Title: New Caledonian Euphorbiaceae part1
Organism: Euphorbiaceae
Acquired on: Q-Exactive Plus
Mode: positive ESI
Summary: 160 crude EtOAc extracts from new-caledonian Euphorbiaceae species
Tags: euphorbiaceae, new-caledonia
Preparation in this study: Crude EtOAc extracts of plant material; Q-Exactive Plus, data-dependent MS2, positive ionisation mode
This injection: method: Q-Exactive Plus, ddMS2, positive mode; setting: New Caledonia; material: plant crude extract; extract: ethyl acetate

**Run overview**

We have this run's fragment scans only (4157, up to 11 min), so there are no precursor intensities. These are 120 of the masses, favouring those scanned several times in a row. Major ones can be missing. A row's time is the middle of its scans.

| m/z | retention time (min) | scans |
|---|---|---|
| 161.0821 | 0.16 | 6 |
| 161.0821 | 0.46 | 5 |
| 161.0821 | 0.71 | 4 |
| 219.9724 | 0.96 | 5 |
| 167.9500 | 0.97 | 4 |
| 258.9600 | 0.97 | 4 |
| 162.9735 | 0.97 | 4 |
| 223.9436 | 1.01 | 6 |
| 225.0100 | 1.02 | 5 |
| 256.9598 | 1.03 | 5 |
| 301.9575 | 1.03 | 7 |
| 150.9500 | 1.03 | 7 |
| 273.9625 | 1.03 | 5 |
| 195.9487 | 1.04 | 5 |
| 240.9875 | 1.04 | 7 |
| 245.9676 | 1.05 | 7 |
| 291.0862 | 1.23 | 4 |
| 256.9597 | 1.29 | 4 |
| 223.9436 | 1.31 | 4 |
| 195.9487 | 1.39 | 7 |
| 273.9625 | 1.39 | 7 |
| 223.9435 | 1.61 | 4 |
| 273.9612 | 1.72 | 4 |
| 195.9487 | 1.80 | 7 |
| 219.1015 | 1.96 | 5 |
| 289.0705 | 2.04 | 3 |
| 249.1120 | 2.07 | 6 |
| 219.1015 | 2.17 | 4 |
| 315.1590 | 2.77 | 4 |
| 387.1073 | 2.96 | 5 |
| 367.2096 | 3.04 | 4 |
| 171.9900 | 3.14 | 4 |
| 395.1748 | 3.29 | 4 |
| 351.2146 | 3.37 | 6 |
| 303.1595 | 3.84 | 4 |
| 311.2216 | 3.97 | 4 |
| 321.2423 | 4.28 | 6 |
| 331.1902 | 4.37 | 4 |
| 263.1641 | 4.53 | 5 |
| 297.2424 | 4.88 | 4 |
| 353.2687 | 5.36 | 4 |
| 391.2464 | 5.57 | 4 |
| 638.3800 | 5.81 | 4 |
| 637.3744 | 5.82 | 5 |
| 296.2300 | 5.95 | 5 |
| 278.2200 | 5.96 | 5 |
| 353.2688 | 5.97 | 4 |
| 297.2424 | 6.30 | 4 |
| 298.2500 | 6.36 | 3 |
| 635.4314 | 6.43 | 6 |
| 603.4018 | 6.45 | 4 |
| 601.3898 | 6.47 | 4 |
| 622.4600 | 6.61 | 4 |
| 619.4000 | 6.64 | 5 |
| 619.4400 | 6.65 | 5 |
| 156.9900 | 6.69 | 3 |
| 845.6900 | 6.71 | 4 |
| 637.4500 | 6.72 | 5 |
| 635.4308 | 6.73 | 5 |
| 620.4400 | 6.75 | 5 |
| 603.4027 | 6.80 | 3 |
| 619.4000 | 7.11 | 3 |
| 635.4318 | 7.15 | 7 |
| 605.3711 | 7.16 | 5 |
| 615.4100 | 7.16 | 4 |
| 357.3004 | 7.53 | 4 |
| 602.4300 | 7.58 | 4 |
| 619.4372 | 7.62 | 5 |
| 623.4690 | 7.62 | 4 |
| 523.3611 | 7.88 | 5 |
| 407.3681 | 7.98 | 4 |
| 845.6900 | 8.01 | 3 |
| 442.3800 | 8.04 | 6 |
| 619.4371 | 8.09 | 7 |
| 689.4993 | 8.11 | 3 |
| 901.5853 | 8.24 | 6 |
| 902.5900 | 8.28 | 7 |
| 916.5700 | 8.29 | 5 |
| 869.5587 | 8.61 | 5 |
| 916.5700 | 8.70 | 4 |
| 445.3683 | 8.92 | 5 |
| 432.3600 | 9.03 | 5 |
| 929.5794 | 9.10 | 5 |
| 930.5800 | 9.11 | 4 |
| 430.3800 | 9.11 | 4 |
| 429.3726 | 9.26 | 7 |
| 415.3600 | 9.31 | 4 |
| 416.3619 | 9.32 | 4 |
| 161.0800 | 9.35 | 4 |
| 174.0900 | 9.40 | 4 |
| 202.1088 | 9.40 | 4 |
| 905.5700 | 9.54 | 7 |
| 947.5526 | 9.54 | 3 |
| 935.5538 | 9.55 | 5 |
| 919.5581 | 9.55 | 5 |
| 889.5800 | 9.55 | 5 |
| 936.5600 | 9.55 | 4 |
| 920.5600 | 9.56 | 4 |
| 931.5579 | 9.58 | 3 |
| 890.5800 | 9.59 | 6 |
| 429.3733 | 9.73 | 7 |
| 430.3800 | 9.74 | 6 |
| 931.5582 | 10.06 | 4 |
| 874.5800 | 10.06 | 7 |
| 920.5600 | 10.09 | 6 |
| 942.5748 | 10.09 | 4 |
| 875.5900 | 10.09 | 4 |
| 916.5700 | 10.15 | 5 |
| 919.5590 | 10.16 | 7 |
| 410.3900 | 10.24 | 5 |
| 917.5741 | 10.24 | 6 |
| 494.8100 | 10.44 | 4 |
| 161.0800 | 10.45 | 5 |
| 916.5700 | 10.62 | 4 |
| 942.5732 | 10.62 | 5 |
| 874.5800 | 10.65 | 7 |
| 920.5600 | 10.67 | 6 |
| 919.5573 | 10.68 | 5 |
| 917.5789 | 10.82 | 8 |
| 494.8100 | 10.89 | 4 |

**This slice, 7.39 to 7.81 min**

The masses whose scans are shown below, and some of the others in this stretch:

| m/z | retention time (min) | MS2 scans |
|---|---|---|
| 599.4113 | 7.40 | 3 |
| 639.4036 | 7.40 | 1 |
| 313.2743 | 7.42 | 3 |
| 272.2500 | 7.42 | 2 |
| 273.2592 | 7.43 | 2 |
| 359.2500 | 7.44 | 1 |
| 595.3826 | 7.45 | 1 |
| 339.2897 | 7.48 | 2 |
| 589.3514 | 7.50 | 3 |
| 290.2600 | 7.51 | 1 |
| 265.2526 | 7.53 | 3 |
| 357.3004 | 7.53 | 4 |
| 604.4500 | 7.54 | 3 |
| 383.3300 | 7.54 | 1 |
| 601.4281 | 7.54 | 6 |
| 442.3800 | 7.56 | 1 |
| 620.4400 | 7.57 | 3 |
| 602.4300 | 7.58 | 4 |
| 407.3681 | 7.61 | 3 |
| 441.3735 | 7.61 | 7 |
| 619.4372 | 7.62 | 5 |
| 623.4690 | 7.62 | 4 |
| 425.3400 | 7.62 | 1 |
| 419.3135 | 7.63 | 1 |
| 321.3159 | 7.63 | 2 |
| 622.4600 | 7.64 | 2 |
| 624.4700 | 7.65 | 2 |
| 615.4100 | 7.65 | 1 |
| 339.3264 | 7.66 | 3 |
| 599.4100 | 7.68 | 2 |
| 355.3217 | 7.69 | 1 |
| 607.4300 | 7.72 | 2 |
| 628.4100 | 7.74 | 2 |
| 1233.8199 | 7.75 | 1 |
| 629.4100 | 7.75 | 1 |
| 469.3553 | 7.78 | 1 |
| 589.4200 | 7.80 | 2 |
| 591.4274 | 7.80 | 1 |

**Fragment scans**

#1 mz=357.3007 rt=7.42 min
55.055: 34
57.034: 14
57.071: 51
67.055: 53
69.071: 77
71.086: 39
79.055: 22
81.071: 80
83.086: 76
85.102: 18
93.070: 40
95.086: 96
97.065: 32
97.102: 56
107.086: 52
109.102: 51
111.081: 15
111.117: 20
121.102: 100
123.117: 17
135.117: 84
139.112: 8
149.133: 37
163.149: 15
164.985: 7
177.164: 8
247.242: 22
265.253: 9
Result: [M+H]+ of MG 18:1, C21H40O4; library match, given at the level the spectrum supports.
Peak formulas, by exact mass:
  55.055 = C4H7+
  57.034 = C3H5O+
  57.071 = C4H9+
  67.055 = C5H7+
  69.071 = C5H9+
  71.086 = C5H11+
  79.055 = C6H7+
  81.071 = C6H9+
  83.086 = C6H11+
  85.102 = C6H13+
  93.070 = C7H9+
  95.086 = C7H11+
  97.065 = C6H9O+
  97.102 = C7H13+
  107.086 = C8H11+
  109.102 = C8H13+
  111.081 = C7H11O+
  111.117 = C8H15+
  123.117 = C9H15+
  139.112 = C9H15O+
  149.133 = C11H17+
  163.149 = C12H19+
  177.164 = C13H21+
  247.242 = C18H31+
  265.253 = C18H33O+ (C3H8O3 lost)

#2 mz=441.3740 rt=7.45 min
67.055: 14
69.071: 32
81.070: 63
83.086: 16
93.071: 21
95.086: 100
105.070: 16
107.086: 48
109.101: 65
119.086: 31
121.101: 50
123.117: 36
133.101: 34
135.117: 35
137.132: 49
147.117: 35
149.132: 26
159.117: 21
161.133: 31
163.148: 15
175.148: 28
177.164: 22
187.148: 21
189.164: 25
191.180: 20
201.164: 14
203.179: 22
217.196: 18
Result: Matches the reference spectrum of 22-Hydoxy-2-hopen-1-one. Formula C30H48O2, ion [M+H]+, structure CC(C)(O)C1CCC2(C)C1CCC1(C)C2CCC2C3(C)C(=O)C=CC(C)(C)C3CCC21C.
Peak formulas, by exact mass:
  67.055 = C5H7+
  69.071 = C5H9+
  81.070 = C6H9+
  83.086 = C6H11+
  93.071 = C7H9+
  95.086 = C7H11+
  105.070 = C8H9+
  107.086 = C8H11+
  109.101 = C8H13+
  119.086 = C9H11+
  123.117 = C9H15+
  137.132 = C10H17+
  149.132 = C11H17+
  161.133 = C12H17+
  163.148 = C12H19+
  175.148 = C13H19+
  177.164 = C13H21+
  187.148 = C14H19+
  189.164 = C14H21+
  191.180 = C14H23+
  201.164 = C15H21+
  203.179 = C15H23+
  217.196 = C16H25+

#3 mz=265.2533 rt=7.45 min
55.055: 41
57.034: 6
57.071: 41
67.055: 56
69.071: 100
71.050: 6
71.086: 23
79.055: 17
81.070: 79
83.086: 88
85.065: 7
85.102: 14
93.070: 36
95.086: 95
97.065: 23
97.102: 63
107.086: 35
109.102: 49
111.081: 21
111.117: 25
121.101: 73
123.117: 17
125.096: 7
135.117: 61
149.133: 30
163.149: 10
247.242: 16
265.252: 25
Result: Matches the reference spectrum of FA 18:1: C18H34O2, ion [M+H-H2O]+.
Peak formulas, by exact mass:
  55.055 = C4H7+
  57.034 = C3H5O+
  57.071 = C4H9+
  67.055 = C5H7+
  69.071 = C5H9+
  71.050 = C4H7O+
  71.086 = C5H11+
  79.055 = C6H7+
  81.070 = C6H9+
  83.086 = C6H11+
  85.065 = C5H9O+
  85.102 = C6H13+
  93.070 = C7H9+
  95.086 = C7H11+
  97.065 = C6H9O+
  97.102 = C7H13+
  107.086 = C8H11+
  109.102 = C8H13+
  111.081 = C7H11O+
  111.117 = C8H15+
  123.117 = C9H15+
  125.096 = C8H13O+
  149.133 = C11H17+
  163.149 = C12H19+
  247.242 = C18H31+ (H2O lost)
  265.252 = precursor

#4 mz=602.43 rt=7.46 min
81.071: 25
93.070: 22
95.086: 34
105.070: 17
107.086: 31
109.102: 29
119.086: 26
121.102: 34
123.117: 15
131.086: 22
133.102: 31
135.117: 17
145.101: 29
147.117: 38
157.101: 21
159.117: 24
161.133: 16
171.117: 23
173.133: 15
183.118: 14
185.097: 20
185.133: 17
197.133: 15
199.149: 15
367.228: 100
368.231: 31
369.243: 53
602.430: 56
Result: By mass alone: 173.133 C13H17+, 171.117 C13H15+, 161.133 C12H17+, 157.101 C12H13+, 131.086 C10H11+, 123.117 C9H15+, 119.086 C9H11+, 109.102 C8H13+, 107.086 C8H11+, 105.070 C8H9+, 95.086 C7H11+, 93.070 C7H9+, 81.071 C6H9+. No formula scored well. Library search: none.

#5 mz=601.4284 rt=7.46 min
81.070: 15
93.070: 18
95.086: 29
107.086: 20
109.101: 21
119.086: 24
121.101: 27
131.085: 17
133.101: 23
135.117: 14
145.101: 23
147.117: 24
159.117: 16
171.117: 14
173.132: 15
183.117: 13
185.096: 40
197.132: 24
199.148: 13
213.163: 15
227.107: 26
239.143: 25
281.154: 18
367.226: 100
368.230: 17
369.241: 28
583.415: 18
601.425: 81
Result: By mass alone: 173.132 C13H17+, 171.117 C13H15+, 131.085 C10H11+, 119.086 C9H11+, 109.101 C8H13+, 107.086 C8H11+, 95.086 C7H11+, 93.070 C7H9+, 81.070 C6H9+. No formula scored well. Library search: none.

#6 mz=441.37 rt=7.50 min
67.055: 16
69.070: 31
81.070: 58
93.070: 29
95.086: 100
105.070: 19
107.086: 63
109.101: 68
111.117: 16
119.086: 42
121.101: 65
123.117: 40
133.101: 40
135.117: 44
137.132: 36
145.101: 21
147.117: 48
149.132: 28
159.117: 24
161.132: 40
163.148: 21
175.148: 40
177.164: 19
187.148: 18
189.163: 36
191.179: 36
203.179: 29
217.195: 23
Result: By mass alone: 163.148 C12H19+, 161.132 C12H17+, 149.132 C11H17+, 137.132 C10H17+, 123.117 C9H15+, 119.086 C9H11+, 111.117 C8H15+, 109.101 C8H13+, 107.086 C8H11+, 105.070 C8H9+, 95.086 C7H11+, 93.070 C7H9+, 81.070 C6H9+, 69.070 C5H9+, 67.055 C5H7+. No formula scored well. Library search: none.

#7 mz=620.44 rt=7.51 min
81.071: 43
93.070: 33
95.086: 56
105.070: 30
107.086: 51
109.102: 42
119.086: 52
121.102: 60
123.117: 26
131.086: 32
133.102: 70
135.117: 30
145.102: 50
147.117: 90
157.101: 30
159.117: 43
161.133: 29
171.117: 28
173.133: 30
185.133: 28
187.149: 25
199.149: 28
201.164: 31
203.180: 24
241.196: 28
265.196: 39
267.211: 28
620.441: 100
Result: By mass alone: 173.133 C13H17+, 171.117 C13H15+, 161.133 C12H17+, 157.101 C12H13+, 131.086 C10H11+, 123.117 C9H15+, 119.086 C9H11+, 109.102 C8H13+, 107.086 C8H11+, 105.070 C8H9+, 95.086 C7H11+, 93.070 C7H9+, 81.071 C6H9+. No formula scored well. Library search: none.

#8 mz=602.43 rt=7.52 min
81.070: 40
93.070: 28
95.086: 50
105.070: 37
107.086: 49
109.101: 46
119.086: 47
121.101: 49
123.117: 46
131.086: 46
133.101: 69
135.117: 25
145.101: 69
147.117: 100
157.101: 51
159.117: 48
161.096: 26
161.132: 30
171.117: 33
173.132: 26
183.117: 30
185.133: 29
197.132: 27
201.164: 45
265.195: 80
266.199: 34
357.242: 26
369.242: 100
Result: By mass alone: 173.132 C13H17+, 171.117 C13H15+, 161.132 C12H17+, 157.101 C12H13+, 131.086 C10H11+, 123.117 C9H15+, 119.086 C9H11+, 109.101 C8H13+, 107.086 C8H11+, 105.070 C8H9+, 95.086 C7H11+, 93.070 C7H9+, 81.070 C6H9+. No formula scored well. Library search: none.

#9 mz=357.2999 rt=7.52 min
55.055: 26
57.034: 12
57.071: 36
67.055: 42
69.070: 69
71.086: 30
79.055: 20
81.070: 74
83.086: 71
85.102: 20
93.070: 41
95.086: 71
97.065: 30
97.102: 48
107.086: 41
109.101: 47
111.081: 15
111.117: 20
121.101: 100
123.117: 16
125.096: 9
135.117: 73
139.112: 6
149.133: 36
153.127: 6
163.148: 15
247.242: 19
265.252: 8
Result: MG 18:1, C21H40O4, [M+H]+ (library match).
Peak formulas, by exact mass:
  55.055 = C4H7+
  57.034 = C3H5O+
  57.071 = C4H9+
  67.055 = C5H7+
  69.070 = C5H9+
  71.086 = C5H11+
  79.055 = C6H7+
  81.070 = C6H9+
  83.086 = C6H11+
  85.102 = C6H13+
  93.070 = C7H9+
  95.086 = C7H11+
  97.065 = C6H9O+
  97.102 = C7H13+
  107.086 = C8H11+
  109.101 = C8H13+
  111.081 = C7H11O+
  111.117 = C8H15+
  123.117 = C9H15+
  125.096 = C8H13O+
  139.112 = C9H15O+
  149.133 = C11H17+
  153.127 = C10H17O+
  163.148 = C12H19+
  247.242 = C18H31+
  265.252 = C18H33O+ (C3H8O3 lost)

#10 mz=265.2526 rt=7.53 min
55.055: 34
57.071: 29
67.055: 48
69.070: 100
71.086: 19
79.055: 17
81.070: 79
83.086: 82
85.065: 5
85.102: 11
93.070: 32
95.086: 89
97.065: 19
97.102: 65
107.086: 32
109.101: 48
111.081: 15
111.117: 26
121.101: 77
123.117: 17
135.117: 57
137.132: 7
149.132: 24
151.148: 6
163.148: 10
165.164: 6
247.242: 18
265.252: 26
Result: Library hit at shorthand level: FA 18:1 | C18H34O2 | [M+H-H2O]+.
Peak formulas, by exact mass:
  55.055 = C4H7+
  57.071 = C4H9+
  67.055 = C5H7+
  69.070 = C5H9+
  71.086 = C5H11+
  79.055 = C6H7+
  81.070 = C6H9+
  83.086 = C6H11+
  85.065 = C5H9O+
  85.102 = C6H13+
  93.070 = C7H9+
  95.086 = C7H11+
  97.065 = C6H9O+
  97.102 = C7H13+
  107.086 = C8H11+
  109.101 = C8H13+
  111.081 = C7H11O+
  111.117 = C8H15+
  123.117 = C9H15+
  137.132 = C10H17+
  149.132 = C11H17+
  151.148 = C11H19+
  163.148 = C12H19+
  165.164 = C12H21+
  247.242 = C18H31+ (H2O lost)
  265.252 = precursor

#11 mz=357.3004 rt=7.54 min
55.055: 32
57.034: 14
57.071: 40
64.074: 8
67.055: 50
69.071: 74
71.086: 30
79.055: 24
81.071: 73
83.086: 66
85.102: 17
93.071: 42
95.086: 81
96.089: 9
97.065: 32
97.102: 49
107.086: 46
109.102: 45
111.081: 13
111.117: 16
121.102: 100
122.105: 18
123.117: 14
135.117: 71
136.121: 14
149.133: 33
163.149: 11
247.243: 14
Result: [M+H]+ of MG 18:1, C21H40O4; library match, given at the level the spectrum supports.
Peak formulas, by exact mass:
  55.055 = C4H7+
  57.034 = C3H5O+
  57.071 = C4H9+
  67.055 = C5H7+
  69.071 = C5H9+
  71.086 = C5H11+
  79.055 = C6H7+
  81.071 = C6H9+
  83.086 = C6H11+
  85.102 = C6H13+
  93.071 = C7H9+
  95.086 = C7H11+
  97.065 = C6H9O+
  97.102 = C7H13+
  107.086 = C8H11+
  109.102 = C8H13+
  111.081 = C7H11O+
  111.117 = C8H15+
  123.117 = C9H15+
  149.133 = C11H17+
  163.149 = C12H19+
  247.243 = C18H31+

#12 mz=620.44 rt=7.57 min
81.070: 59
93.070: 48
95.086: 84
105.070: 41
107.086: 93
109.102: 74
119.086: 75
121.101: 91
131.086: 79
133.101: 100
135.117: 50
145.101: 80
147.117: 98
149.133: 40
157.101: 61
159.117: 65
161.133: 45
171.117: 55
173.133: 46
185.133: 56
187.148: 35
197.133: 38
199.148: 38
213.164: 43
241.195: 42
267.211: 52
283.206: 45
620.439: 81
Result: By mass alone: 173.133 C13H17+, 171.117 C13H15+, 161.133 C12H17+, 157.101 C12H13+, 149.133 C11H17+, 131.086 C10H11+, 119.086 C9H11+, 109.102 C8H13+, 107.086 C8H11+, 105.070 C8H9+, 95.086 C7H11+, 93.070 C7H9+, 81.070 C6H9+. No formula scored well. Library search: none.

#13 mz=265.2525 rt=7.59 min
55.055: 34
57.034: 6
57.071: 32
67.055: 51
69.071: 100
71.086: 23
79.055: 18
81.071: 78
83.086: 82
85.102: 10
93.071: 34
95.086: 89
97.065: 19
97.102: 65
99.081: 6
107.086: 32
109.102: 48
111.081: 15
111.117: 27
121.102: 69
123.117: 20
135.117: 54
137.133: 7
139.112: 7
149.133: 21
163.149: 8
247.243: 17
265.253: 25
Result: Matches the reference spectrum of FA 18:1: C18H34O2, ion [M+H-H2O]+.
Peak formulas, by exact mass:
  55.055 = C4H7+
  57.034 = C3H5O+
  57.071 = C4H9+
  67.055 = C5H7+
  69.071 = C5H9+
  71.086 = C5H11+
  79.055 = C6H7+
  81.071 = C6H9+
  83.086 = C6H11+
  85.102 = C6H13+
  93.071 = C7H9+
  95.086 = C7H11+
  97.065 = C6H9O+
  97.102 = C7H13+
  99.081 = C6H11O+
  107.086 = C8H11+
  109.102 = C8H13+
  111.081 = C7H11O+
  111.117 = C8H15+
  123.117 = C9H15+
  137.133 = C10H17+
  139.112 = C9H15O+
  149.133 = C11H17+
  163.149 = C12H19+
  247.243 = C18H31+ (H2O lost)
  265.253 = precursor

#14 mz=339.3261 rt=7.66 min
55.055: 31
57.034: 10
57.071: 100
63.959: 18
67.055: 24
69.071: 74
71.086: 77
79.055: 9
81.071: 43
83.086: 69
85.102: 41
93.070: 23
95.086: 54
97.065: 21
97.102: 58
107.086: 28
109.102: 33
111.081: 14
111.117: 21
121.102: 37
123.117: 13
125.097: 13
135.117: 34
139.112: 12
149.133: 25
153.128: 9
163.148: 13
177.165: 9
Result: FA 22:1, C22H42O2, [M+H]+ (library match).
Peak formulas, by exact mass:
  55.055 = C4H7+
  57.034 = C3H5O+
  57.071 = C4H9+
  67.055 = C5H7+
  69.071 = C5H9+
  71.086 = C5H11+
  79.055 = C6H7+
  81.071 = C6H9+
  83.086 = C6H11+
  85.102 = C6H13+
  93.070 = C7H9+
  95.086 = C7H11+
  97.065 = C6H9O+
  97.102 = C7H13+
  107.086 = C8H11+
  109.102 = C8H13+
  111.081 = C7H11O+
  111.117 = C8H15+
  123.117 = C9H15+
  125.097 = C8H13O+
  139.112 = C9H15O+
  149.133 = C11H17+
  163.148 = C12H19+

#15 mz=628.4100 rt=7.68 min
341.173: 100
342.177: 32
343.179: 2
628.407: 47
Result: No formula scored well. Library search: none.

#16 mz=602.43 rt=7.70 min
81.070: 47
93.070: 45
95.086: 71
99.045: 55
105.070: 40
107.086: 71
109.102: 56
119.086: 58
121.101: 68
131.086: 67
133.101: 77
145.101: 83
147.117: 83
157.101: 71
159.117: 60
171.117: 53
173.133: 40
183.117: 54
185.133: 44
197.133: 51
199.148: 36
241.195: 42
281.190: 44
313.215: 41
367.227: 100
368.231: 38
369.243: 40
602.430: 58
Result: By mass alone: 173.133 C13H17+, 171.117 C13H15+, 157.101 C12H13+, 131.086 C10H11+, 119.086 C9H11+, 109.102 C8H13+, 107.086 C8H11+, 105.070 C8H9+, 99.045 C5H7O2+, 95.086 C7H11+, 93.070 C7H9+, 81.070 C6H9+. No formula scored well. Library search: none.

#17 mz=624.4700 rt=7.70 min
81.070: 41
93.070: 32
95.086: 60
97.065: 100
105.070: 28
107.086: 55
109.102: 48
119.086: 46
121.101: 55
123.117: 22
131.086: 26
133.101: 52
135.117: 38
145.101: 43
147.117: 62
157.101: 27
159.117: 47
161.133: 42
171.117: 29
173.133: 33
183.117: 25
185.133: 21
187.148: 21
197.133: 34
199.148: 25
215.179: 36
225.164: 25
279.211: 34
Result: By mass alone: 173.133 C13H17+, 171.117 C13H15+, 161.133 C12H17+, 157.101 C12H13+, 131.086 C10H11+, 123.117 C9H15+, 119.086 C9H11+, 109.102 C8H13+, 107.086 C8H11+, 105.070 C8H9+, 97.065 C6H9O+, 95.086 C7H11+, 93.070 C7H9+, 81.070 C6H9+. No formula scored well. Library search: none.

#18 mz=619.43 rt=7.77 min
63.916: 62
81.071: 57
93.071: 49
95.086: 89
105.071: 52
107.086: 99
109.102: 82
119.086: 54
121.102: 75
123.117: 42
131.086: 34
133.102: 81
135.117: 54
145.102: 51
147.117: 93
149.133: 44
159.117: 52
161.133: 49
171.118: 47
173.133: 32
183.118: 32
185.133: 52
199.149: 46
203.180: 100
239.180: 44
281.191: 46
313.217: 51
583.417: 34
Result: By mass alone: 173.133 C13H17+, 171.118 C13H15+, 161.133 C12H17+, 149.133 C11H17+, 131.086 C10H11+, 123.117 C9H15+, 119.086 C9H11+, 109.102 C8H13+, 107.086 C8H11+, 105.071 C8H9+, 95.086 C7H11+, 93.071 C7H9+. No formula scored well. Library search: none.

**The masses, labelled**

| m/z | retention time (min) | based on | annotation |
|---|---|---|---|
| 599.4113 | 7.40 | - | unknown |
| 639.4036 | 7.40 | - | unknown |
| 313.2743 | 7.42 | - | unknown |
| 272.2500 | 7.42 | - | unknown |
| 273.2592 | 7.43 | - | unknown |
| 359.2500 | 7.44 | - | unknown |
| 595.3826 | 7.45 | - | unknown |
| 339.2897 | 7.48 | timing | probably [M+H-H2O]+ of the molecule that gives 357.3004 (putatively MG 18:1) |
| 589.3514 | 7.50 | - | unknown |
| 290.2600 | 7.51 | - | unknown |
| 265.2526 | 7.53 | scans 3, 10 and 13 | putatively FA 18:1, C18H34O2 [M+H-H2O]+ |
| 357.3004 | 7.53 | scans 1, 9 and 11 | putatively MG 18:1, C21H40O4 [M+H]+ |
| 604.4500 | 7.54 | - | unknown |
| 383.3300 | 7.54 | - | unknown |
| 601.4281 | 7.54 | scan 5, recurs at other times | unknown (perhaps background, or a peak's tail) |
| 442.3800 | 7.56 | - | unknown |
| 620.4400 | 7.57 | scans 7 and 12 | unknown |
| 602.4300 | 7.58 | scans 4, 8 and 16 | unknown |
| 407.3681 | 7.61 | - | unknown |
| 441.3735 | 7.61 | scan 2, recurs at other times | putatively 22-Hydoxy-2-hopen-1-one, C30H48O2 [M+H]+ (perhaps background, or a peak's tail) |
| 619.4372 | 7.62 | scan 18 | unknown |
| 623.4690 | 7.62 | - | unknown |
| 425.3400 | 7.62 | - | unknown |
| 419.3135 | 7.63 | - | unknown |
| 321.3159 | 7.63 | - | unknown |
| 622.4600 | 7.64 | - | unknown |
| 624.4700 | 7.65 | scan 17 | unknown |
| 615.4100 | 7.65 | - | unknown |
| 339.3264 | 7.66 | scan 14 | putatively FA 22:1, C22H42O2 [M+H]+ |
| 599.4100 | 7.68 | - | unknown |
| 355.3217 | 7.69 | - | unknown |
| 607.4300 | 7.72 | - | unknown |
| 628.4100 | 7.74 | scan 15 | unknown |
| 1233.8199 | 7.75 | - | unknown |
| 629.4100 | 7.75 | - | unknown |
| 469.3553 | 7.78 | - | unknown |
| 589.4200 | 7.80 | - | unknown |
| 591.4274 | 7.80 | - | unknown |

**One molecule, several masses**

- At 7.53 min, 2 masses probably come from one molecule, putatively MG 18:1 (C21H40O4): 357.3004 [M+H]+ and 339.2897 [M+H-H2O]+.